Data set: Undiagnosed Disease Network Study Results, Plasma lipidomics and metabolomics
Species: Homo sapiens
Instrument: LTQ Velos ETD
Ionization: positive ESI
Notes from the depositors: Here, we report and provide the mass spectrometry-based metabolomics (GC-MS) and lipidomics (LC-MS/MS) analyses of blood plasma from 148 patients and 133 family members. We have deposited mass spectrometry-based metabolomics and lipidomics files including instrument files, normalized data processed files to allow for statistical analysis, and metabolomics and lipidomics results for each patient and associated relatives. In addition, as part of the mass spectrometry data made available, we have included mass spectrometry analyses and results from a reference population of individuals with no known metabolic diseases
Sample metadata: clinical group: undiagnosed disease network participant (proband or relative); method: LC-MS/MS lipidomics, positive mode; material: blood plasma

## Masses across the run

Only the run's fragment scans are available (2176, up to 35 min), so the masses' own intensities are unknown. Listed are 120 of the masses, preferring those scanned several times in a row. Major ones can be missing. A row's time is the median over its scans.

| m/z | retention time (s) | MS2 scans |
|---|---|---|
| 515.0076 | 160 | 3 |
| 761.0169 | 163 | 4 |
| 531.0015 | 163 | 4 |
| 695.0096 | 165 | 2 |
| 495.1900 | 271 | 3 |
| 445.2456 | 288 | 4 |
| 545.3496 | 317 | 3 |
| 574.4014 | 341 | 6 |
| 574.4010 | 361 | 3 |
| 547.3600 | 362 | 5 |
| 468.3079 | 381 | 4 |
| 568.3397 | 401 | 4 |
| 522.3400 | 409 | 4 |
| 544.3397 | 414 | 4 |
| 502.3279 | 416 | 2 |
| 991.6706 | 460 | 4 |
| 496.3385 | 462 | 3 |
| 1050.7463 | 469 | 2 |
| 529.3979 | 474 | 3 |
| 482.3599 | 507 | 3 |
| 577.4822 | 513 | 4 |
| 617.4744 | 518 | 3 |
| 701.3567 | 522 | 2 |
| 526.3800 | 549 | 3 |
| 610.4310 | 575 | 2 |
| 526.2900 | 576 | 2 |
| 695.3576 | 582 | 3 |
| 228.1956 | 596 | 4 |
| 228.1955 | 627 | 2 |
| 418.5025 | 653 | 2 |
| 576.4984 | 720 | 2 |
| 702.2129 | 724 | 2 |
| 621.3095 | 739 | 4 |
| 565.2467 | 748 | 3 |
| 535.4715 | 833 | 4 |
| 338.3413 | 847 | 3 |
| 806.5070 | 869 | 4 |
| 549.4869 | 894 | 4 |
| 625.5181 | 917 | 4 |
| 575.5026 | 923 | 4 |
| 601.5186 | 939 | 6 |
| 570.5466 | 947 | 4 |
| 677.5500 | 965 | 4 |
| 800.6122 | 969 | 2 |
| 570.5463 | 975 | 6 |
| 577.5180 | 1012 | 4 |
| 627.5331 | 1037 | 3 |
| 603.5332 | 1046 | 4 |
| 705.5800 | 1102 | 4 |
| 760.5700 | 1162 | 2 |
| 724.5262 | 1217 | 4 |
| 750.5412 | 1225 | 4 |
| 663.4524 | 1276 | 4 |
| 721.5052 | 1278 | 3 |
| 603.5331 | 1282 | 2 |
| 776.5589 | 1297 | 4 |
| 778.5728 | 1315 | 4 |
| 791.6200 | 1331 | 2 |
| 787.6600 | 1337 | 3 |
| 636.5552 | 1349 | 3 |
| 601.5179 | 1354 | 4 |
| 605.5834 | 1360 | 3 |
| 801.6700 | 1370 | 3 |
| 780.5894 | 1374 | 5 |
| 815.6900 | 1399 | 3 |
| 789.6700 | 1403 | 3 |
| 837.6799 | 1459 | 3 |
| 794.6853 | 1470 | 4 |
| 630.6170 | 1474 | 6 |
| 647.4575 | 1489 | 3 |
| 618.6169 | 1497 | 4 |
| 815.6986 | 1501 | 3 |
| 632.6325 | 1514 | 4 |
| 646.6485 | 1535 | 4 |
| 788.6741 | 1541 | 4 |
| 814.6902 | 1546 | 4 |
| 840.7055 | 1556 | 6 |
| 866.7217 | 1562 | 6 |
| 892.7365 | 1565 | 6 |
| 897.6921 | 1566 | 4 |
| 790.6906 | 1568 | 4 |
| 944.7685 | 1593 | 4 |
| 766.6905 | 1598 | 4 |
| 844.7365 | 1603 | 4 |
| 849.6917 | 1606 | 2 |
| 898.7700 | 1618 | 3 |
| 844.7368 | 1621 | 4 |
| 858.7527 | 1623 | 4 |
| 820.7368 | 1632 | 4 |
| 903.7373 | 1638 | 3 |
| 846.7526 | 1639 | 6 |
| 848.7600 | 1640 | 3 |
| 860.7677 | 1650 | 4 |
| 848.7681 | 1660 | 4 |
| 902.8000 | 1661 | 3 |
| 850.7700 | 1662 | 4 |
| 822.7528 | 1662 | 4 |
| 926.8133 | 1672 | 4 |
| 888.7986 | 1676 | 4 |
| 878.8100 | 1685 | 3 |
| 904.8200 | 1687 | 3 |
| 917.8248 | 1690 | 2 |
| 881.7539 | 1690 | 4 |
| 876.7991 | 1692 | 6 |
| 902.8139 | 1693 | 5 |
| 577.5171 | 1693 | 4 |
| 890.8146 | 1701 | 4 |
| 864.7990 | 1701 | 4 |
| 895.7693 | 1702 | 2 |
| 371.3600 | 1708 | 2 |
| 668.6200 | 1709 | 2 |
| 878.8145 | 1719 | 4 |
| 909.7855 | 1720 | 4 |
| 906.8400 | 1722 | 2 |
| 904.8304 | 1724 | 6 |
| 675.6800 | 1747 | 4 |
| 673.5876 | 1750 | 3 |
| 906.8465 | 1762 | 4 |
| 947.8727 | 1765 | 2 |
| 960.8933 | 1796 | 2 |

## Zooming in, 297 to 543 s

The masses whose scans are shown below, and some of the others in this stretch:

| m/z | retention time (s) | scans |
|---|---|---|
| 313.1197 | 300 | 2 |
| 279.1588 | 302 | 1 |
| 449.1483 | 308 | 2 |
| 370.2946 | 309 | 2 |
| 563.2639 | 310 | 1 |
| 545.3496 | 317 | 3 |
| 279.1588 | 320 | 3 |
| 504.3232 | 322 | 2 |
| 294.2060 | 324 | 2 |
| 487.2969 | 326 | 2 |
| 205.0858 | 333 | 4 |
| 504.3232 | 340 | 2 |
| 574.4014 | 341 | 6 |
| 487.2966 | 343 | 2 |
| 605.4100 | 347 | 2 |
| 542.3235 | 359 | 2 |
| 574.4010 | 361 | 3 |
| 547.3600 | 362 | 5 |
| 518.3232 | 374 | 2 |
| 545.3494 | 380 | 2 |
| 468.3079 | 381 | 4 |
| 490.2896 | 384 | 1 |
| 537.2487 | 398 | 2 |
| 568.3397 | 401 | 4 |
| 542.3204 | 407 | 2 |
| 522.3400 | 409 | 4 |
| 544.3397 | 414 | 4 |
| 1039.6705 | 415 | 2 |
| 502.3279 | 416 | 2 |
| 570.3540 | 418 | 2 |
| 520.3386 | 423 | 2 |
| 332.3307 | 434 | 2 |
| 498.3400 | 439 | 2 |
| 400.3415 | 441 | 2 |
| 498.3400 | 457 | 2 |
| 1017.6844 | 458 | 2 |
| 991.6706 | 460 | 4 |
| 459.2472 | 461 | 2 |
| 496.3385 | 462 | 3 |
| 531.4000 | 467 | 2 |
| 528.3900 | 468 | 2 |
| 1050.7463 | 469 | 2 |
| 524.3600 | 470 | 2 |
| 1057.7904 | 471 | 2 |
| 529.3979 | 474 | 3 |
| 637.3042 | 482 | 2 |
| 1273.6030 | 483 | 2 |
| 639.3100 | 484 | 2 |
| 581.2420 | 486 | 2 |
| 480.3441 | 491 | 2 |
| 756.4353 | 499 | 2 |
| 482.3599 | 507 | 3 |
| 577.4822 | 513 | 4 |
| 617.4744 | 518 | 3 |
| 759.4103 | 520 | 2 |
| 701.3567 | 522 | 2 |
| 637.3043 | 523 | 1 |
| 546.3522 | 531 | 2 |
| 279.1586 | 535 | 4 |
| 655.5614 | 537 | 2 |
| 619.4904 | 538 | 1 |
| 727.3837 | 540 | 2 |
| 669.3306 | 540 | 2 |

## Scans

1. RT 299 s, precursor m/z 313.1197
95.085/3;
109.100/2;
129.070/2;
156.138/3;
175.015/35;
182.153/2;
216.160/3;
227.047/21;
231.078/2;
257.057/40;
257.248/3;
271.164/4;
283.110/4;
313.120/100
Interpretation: Precursor loses C4H8 to 257.057. By mass alone: 156.138 C9H18NO+, 95.085 C7H11+. Tentative formulas, best first: C15H22O5P+ 0.48.

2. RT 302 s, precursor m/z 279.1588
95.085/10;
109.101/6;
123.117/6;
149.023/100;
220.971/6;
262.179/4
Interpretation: Ion C16H23O4+, likely [M+H]+ of C16H22O4; structure open. (p = 0.93). Class: Benzene and substituted derivatives.
Assigned peaks:
95.085 C7H11+ (loss of C9H12O4)
109.101 C8H13+ (loss of C8H10O4)
123.117 C9H15+ (loss of C7H8O4)
149.023 C8H5O3+ (loss of C8H18O)

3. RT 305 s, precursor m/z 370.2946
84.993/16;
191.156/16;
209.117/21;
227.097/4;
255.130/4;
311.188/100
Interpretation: Tentative composition C21H40NO4+. A better scan would help confirm this. Some main peaks are unassigned, so the spectrum may be mixed.

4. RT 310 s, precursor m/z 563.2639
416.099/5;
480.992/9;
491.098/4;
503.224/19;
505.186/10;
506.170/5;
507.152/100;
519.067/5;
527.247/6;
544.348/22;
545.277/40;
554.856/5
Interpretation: Tentative composition C34H35N4O4+. A better scan would help confirm this. Some main peaks are unassigned, so the spectrum may be mixed.

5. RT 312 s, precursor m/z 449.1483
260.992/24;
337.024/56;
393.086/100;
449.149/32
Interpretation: Precursor loses C4H8 to 393.086. Tentative formulas, best first: C19H31O8P2+ 0.37.

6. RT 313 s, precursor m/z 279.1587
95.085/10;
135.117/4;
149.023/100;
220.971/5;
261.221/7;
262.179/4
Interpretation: Ion C16H23O4+, likely [M+H]+ of C16H22O4; structure open. (p = 0.94). Class: Benzene and substituted derivatives.
Assigned peaks:
95.085 C7H11+ (loss of C9H12O4)
135.117 C10H15+ (loss of C6H8O4)
149.023 C8H5O3+ (loss of C8H18O)

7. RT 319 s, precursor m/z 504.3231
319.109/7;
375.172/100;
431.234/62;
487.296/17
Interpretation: Tentative composition C29H47NO4P+. (p = 0.59).
Assigned peaks:
319.109 C17H20O4P+ (loss of C12H27N)
375.172 C21H28O4P+ (loss of C8H19N)
431.234 C25H36O4P+ (loss of C4H11N)
487.296 C29H44O4P+ (loss of NH3)
Structure candidates for C29H43O4P [M+NH4]+, most likely first:
CC(C)(C)c1cc2c(c(C(C)(C)C)c1)OP(=O)(O)Oc1c(cc(C(C)(C)C)cc1C(C)(C)C)C2 47%
not listed 53%

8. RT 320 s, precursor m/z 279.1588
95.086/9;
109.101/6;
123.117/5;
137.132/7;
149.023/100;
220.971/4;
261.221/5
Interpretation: Tentatively Dibutyl phthalate, CCCCOC(=O)c1ccccc1C(=O)OCCCC or a related isomer (C16H22O4, [M+H]+). (p = 0.50). Class: Benzene and substituted derivatives.
Assigned peaks:
95.086 C7H11+ (loss of C9H12O4)
109.101 C8H13+ (loss of C8H10O4)
123.117 C9H15+ (loss of C7H8O4)
137.132 C10H17+ (loss of C6H6O4)
149.023 C8H5O3+ (loss of C8H18O)

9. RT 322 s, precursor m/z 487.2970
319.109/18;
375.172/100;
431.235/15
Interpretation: [M+H]+ of C29H43O4P; best candidate, uncertain: CC(C)(C)c1cc2c(c(C(C)(C)C)c1)OP(=O)(O)Oc1c(cc(C(C)(C)C)cc1C(C)(C)C)C2. (p = 0.53). Class: Organic phosphoric acids and derivatives.
Assigned peaks:
319.109 C17H20O4P+ (loss of C12H24)
375.172 C21H28O4P+ (loss of C8H16)
431.235 C25H36O4P+ (loss of C4H8)
Structure candidates for C29H43O4P [M+H]+, most likely first:
CC(C)(C)c1cc2c(c(C(C)(C)C)c1)OP(=O)(O)Oc1c(cc(C(C)(C)C)cc1C(C)(C)C)C2 53%
CC(C)(C)c1ccc2c(C(C)(C)C)c1Cc1c(C(C)(C)C)ccc(c1C(C)(C)C)OP(=O)(O)O2 4%
COP1(=O)Oc2c(cc(C(C)(C)C)cc2C(C)(C)C)-c2cc(C(C)(C)C)cc(C(C)(C)C)c2O1 4%
CC(C)(C)c1cc2c(c(C(C)(C)C)c1)Cc1c(cc(C(C)(C)C)cc1C(C)(C)C)OP(=O)(O)O2 4%
not listed 35%

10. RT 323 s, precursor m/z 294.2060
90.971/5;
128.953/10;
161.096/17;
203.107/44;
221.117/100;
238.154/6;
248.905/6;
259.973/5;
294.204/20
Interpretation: Ion C17H28NO3+, likely [M+NH4]+ of C17H24O3; structure open. (p = 0.80). Class: Benzene and substituted derivatives.
Assigned peaks:
161.096 C11H13O+ (loss of C6H15NO2)
221.117 C13H17O3+ (loss of C4H11N)
294.204 C17H28NO3+ precursor

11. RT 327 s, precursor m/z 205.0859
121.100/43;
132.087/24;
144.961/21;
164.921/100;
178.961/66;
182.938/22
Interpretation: Tentative composition C12H13O3+. A better scan would help confirm this.

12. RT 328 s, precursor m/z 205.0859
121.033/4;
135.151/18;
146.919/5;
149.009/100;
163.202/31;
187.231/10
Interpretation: Tentative composition C12H13O3+. A better scan would help confirm this. Some main peaks are unassigned, so the spectrum may be mixed.

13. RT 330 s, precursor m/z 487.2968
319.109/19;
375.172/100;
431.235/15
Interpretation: [M+H]+ of C29H43O4P; best candidate, uncertain: CC(C)(C)c1cc2c(c(C(C)(C)C)c1)OP(=O)(O)Oc1c(cc(C(C)(C)C)cc1C(C)(C)C)C2. (p = 0.52). Class: Organic phosphoric acids and derivatives.
Assigned peaks:
319.109 C17H20O4P+ (loss of C12H24)
375.172 C21H28O4P+ (loss of C8H16)
431.235 C25H36O4P+ (loss of C4H8)
Structure candidates for C29H43O4P [M+H]+, most likely first:
CC(C)(C)c1cc2c(c(C(C)(C)C)c1)OP(=O)(O)Oc1c(cc(C(C)(C)C)cc1C(C)(C)C)C2 52%
not listed 48%

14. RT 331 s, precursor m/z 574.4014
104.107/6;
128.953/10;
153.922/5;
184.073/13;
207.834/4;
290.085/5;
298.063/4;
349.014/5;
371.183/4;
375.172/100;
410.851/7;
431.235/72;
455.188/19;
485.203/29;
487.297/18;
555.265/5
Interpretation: By mass alone: 104.107 C5H14NO+. Tentative formulas, best first: C34H57NO4P+ 0.14.

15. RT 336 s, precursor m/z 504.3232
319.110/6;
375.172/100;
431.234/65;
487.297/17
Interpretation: Tentative composition C29H47NO4P+. (p = 0.59).
Assigned peaks:
319.110 C17H20O4P+ (loss of C12H27N)
375.172 C21H28O4P+ (loss of C8H19N)
431.234 C25H36O4P+ (loss of C4H11N)
487.297 C29H44O4P+ (loss of NH3)
Structure candidates for C29H43O4P [M+NH4]+, most likely first:
CC(C)(C)c1cc2c(c(C(C)(C)C)c1)OP(=O)(O)Oc1c(cc(C(C)(C)C)cc1C(C)(C)C)C2 47%
not listed 53%

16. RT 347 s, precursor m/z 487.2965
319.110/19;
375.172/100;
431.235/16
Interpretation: [M+H]+ of C29H43O4P; best candidate, uncertain: CC(C)(C)c1cc2c(c(C(C)(C)C)c1)OP(=O)(O)Oc1c(cc(C(C)(C)C)cc1C(C)(C)C)C2. (p = 0.53).
Assigned peaks:
319.110 C17H20O4P+ (loss of C12H24)
375.172 C21H28O4P+ (loss of C8H16)
431.235 C25H36O4P+ (loss of C4H8)
Structure candidates for C29H43O4P [M+H]+, most likely first:
CC(C)(C)c1cc2c(c(C(C)(C)C)c1)OP(=O)(O)Oc1c(cc(C(C)(C)C)cc1C(C)(C)C)C2 53%
CC(C)(C)c1ccc2c(C(C)(C)C)c1Cc1c(C(C)(C)C)ccc(c1C(C)(C)C)OP(=O)(O)O2 4%
COP1(=O)Oc2c(cc(C(C)(C)C)cc2C(C)(C)C)-c2cc(C(C)(C)C)cc(C(C)(C)C)c2O1 4%
CC(C)(C)c1cc2c(c(C(C)(C)C)c1)Cc1c(cc(C(C)(C)C)cc1C(C)(C)C)OP(=O)(O)O2 4%
not listed 35%

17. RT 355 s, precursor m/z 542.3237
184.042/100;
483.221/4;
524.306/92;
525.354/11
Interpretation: Tentative composition C28H49NO7P+. A better scan would help confirm this.

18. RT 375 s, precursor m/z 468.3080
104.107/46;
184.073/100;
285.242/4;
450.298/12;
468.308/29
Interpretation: LPC 14:0, C22H46NO7P, [M+H]+; lysophosphatidylcholine by its class-specific fragments. Branching and the place of the chain on the backbone are not determined.
Assigned peaks:
104.107 C5H14NO+
184.073 C5H15NO4P+
285.242 C17H33O3+ (loss of C5H14NO4P)
450.298 C22H45NO6P+ (loss of H2O)
468.308 C22H47NO7P+ precursor

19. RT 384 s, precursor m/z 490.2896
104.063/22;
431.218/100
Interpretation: Comes out with scan 18, and the two masses fit one molecule, C22H46NO7P, as [M+H]+ there and [M+Na]+ here. Probably LPC 14:0, C22H46NO7P, as [M+Na]+. A better scan would help confirm this. (p = 0.85).
Assigned peaks:
431.218 C19H37NaO7P+ (loss of C3H9N)

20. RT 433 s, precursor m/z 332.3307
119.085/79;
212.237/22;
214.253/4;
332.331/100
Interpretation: [M]+ of C23H42N; probably dodecyl-[(4-ethylphenyl)methyl]-dimethylazanium, CCCCCCCCCCCC[N+](C)(C)Cc1ccc(CC)cc1 or a near isomer. (p = 0.72). Class: Benzene and substituted derivatives.
Assigned peaks:
119.085 C9H11+
212.237 C14H30N+ (loss of C9H12)
214.253 C14H32N+ (loss of C9H10)
332.331 C23H42N+ precursor

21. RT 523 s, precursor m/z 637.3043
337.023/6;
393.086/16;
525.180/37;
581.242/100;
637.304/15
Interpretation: [M+H]+ of C33H50O8P2; best candidate, uncertain: CC(C)(C)c1ccc(OP2(=O)OCC3(CO2)COP(=O)(Oc2ccc(C(C)(C)C)cc2C(C)(C)C)OC3)c(C(C)(C)C)c1. A better scan would help confirm this. (p = 0.55).
Assigned peaks:
337.023 C11H15O8P2+
393.086 C15H23O8P2+
525.180 C25H35O8P2+ (loss of C8H16)
581.242 C29H43O8P2+ (loss of C4H8)
637.304 C33H51O8P2+ precursor
Structure candidates for C33H50O8P2 [M+H]+, most likely first:
CC(C)(C)c1ccc(OP2(=O)OCC3(CO2)COP(=O)(Oc2ccc(C(C)(C)C)cc2C(C)(C)C)OC3)c(C(C)(C)C)c1 55%
not listed 45%

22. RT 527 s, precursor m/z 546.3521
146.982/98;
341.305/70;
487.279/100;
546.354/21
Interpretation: Tentatively the lipid LPC 18:0 (C26H54NO7P, [M+Na]+). (p = 0.52).
Assigned peaks:
146.982 C2H5NaO4P+
341.305 C21H41O3+
487.279 C23H45NaO7P+ (loss of C3H9N)
546.354 C26H54NNaO7P+ precursor

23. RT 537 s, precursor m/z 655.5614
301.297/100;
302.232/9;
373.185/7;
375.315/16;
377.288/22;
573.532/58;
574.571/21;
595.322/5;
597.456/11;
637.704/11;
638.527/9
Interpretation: Tentative composition C38H75N2O6+. A better scan would help confirm this. (p = 0.73).
Assigned peaks:
302.232 C16H32NO4+
377.288 C20H41O6+

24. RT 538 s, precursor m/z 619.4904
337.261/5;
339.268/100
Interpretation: Tentative composition C36H68NaO6+. A better scan would help confirm this. (p = 0.77).
Assigned peaks:
339.268 C24H35O+

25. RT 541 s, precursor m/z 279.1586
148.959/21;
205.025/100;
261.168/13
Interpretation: The ion is C16H23O4+. A better scan would help confirm this. Some main peaks are unassigned, so the spectrum may be mixed.

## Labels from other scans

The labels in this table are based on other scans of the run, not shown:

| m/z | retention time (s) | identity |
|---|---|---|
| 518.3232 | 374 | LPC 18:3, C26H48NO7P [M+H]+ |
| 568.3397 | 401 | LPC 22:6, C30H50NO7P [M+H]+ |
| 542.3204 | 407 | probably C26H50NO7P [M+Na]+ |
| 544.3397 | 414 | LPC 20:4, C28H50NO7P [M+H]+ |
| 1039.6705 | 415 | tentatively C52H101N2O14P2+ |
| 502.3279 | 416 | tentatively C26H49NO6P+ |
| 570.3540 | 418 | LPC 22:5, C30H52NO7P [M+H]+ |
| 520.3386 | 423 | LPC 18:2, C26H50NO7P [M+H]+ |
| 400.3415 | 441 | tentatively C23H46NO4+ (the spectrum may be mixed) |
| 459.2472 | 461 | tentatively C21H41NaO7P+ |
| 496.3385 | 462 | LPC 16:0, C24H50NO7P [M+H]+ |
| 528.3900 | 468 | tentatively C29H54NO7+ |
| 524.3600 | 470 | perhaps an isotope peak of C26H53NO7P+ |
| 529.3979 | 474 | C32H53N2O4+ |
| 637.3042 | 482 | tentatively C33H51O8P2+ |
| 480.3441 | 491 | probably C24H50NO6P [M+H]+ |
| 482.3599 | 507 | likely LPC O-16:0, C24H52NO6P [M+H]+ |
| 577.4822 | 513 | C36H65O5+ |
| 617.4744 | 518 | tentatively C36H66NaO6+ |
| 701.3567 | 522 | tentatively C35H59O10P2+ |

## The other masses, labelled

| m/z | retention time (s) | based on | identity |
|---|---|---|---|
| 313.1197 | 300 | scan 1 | unlabelled |
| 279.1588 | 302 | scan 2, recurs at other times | probably C16H22O4 [M+H]+ (perhaps background, or a peak's tail) |
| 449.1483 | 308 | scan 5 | unlabelled |
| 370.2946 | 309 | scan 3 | tentatively C21H40NO4+ (the spectrum may be mixed) |
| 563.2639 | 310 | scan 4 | tentatively C34H35N4O4+ (the spectrum may be mixed) |
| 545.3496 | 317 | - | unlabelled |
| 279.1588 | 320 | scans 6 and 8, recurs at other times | tentatively Dibutyl phthalate or an isomer, C16H22O4 [M+H]+, usually a lab contaminant (perhaps background, or a peak's tail) |
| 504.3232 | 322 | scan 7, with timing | probably [M+NH4]+ of the molecule that gives 487.2969 (C29H43O4P), usually a lab contaminant |
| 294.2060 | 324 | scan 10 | probably C17H24O3 [M+NH4]+ |
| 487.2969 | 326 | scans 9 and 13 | tentatively CC(C)(C)c1cc2c(c(C(C)(C)C)c1)OP(=O)(O)Oc1c(cc(C(C)(C)C)cc1C(C)(C)C)C2, C29H43O4P [M+H]+, usually a lab contaminant |
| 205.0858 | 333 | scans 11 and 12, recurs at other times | tentatively C12H13O3+ (perhaps background, or a peak's tail) |
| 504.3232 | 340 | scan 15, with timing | probably [M+NH4]+ of the molecule that gives 487.2966 (C29H43O4P), usually a lab contaminant |
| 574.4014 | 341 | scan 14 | unlabelled |
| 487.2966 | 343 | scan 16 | tentatively CC(C)(C)c1cc2c(c(C(C)(C)C)c1)OP(=O)(O)Oc1c(cc(C(C)(C)C)cc1C(C)(C)C)C2, C29H43O4P [M+H]+, usually a lab contaminant |
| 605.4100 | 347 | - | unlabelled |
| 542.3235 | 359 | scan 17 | tentatively C28H49NO7P+ |
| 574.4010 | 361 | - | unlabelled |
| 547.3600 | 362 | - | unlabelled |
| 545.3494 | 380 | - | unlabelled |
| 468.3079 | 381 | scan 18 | LPC 14:0, C22H46NO7P [M+H]+ |
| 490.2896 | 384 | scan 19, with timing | probably [M+Na]+ of the molecule that gives 468.3079 (LPC 14:0) |
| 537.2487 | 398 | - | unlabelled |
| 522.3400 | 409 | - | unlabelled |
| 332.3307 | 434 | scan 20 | likely dodecyl-[(4-ethylphenyl)methyl]-dimethylazanium or an isomer, C23H42N [M]+, usually a lab contaminant |
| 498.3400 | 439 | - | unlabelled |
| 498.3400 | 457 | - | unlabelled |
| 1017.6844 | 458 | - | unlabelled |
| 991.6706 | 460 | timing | probably [2M+H]+ of the molecule that gives 496.3385 (LPC 16:0) |
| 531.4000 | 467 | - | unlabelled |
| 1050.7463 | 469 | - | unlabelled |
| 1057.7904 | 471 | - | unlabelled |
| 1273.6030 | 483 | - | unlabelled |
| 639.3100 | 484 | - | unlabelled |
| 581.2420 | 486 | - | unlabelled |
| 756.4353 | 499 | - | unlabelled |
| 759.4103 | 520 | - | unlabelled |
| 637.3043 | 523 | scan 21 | tentatively CC(C)(C)c1ccc(OP2(=O)OCC3(CO2)COP(=O)(Oc2ccc(C(C)(C)C)cc2C(C)(C)C)OC3)c(C(C)(C)C)c1, C33H50O8P2 [M+H]+, usually a lab contaminant |
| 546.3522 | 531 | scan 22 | tentatively LPC 18:0, C26H54NO7P [M+Na]+ |
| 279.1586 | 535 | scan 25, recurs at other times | probably C16H23O4+ (the spectrum may be mixed) (perhaps background, or a peak's tail) |
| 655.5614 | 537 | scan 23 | tentatively C38H75N2O6+ |
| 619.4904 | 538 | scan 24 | tentatively C36H68NaO6+ |
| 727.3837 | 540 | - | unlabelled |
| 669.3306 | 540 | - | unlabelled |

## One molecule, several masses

- At 326 s, 2 masses probably come from one molecule, tentatively CC(C)(C)c1cc2c(c(C(C)(C)C)c1)OP(=O)(O)Oc1c(cc(C(C)(C)C)cc1C(C)(C)C)C2 (C29H43O4P), usually a lab contaminant: 487.2969 [M+H]+ and 504.3232 [M+NH4]+.
- At 343 s, 2 masses probably come from one molecule, tentatively CC(C)(C)c1cc2c(c(C(C)(C)C)c1)OP(=O)(O)Oc1c(cc(C(C)(C)C)cc1C(C)(C)C)C2 (C29H43O4P), usually a lab contaminant: 487.2966 [M+H]+ and 504.3232 [M+NH4]+.
- At 381 s, 2 masses probably come from one molecule, LPC 14:0 (C22H46NO7P): 468.3079 [M+H]+ and 490.2896 [M+Na]+.
- At 462 s, 2 masses probably come from one molecule, LPC 16:0 (C24H50NO7P): 496.3385 [M+H]+ and 991.6706 [2M+H]+.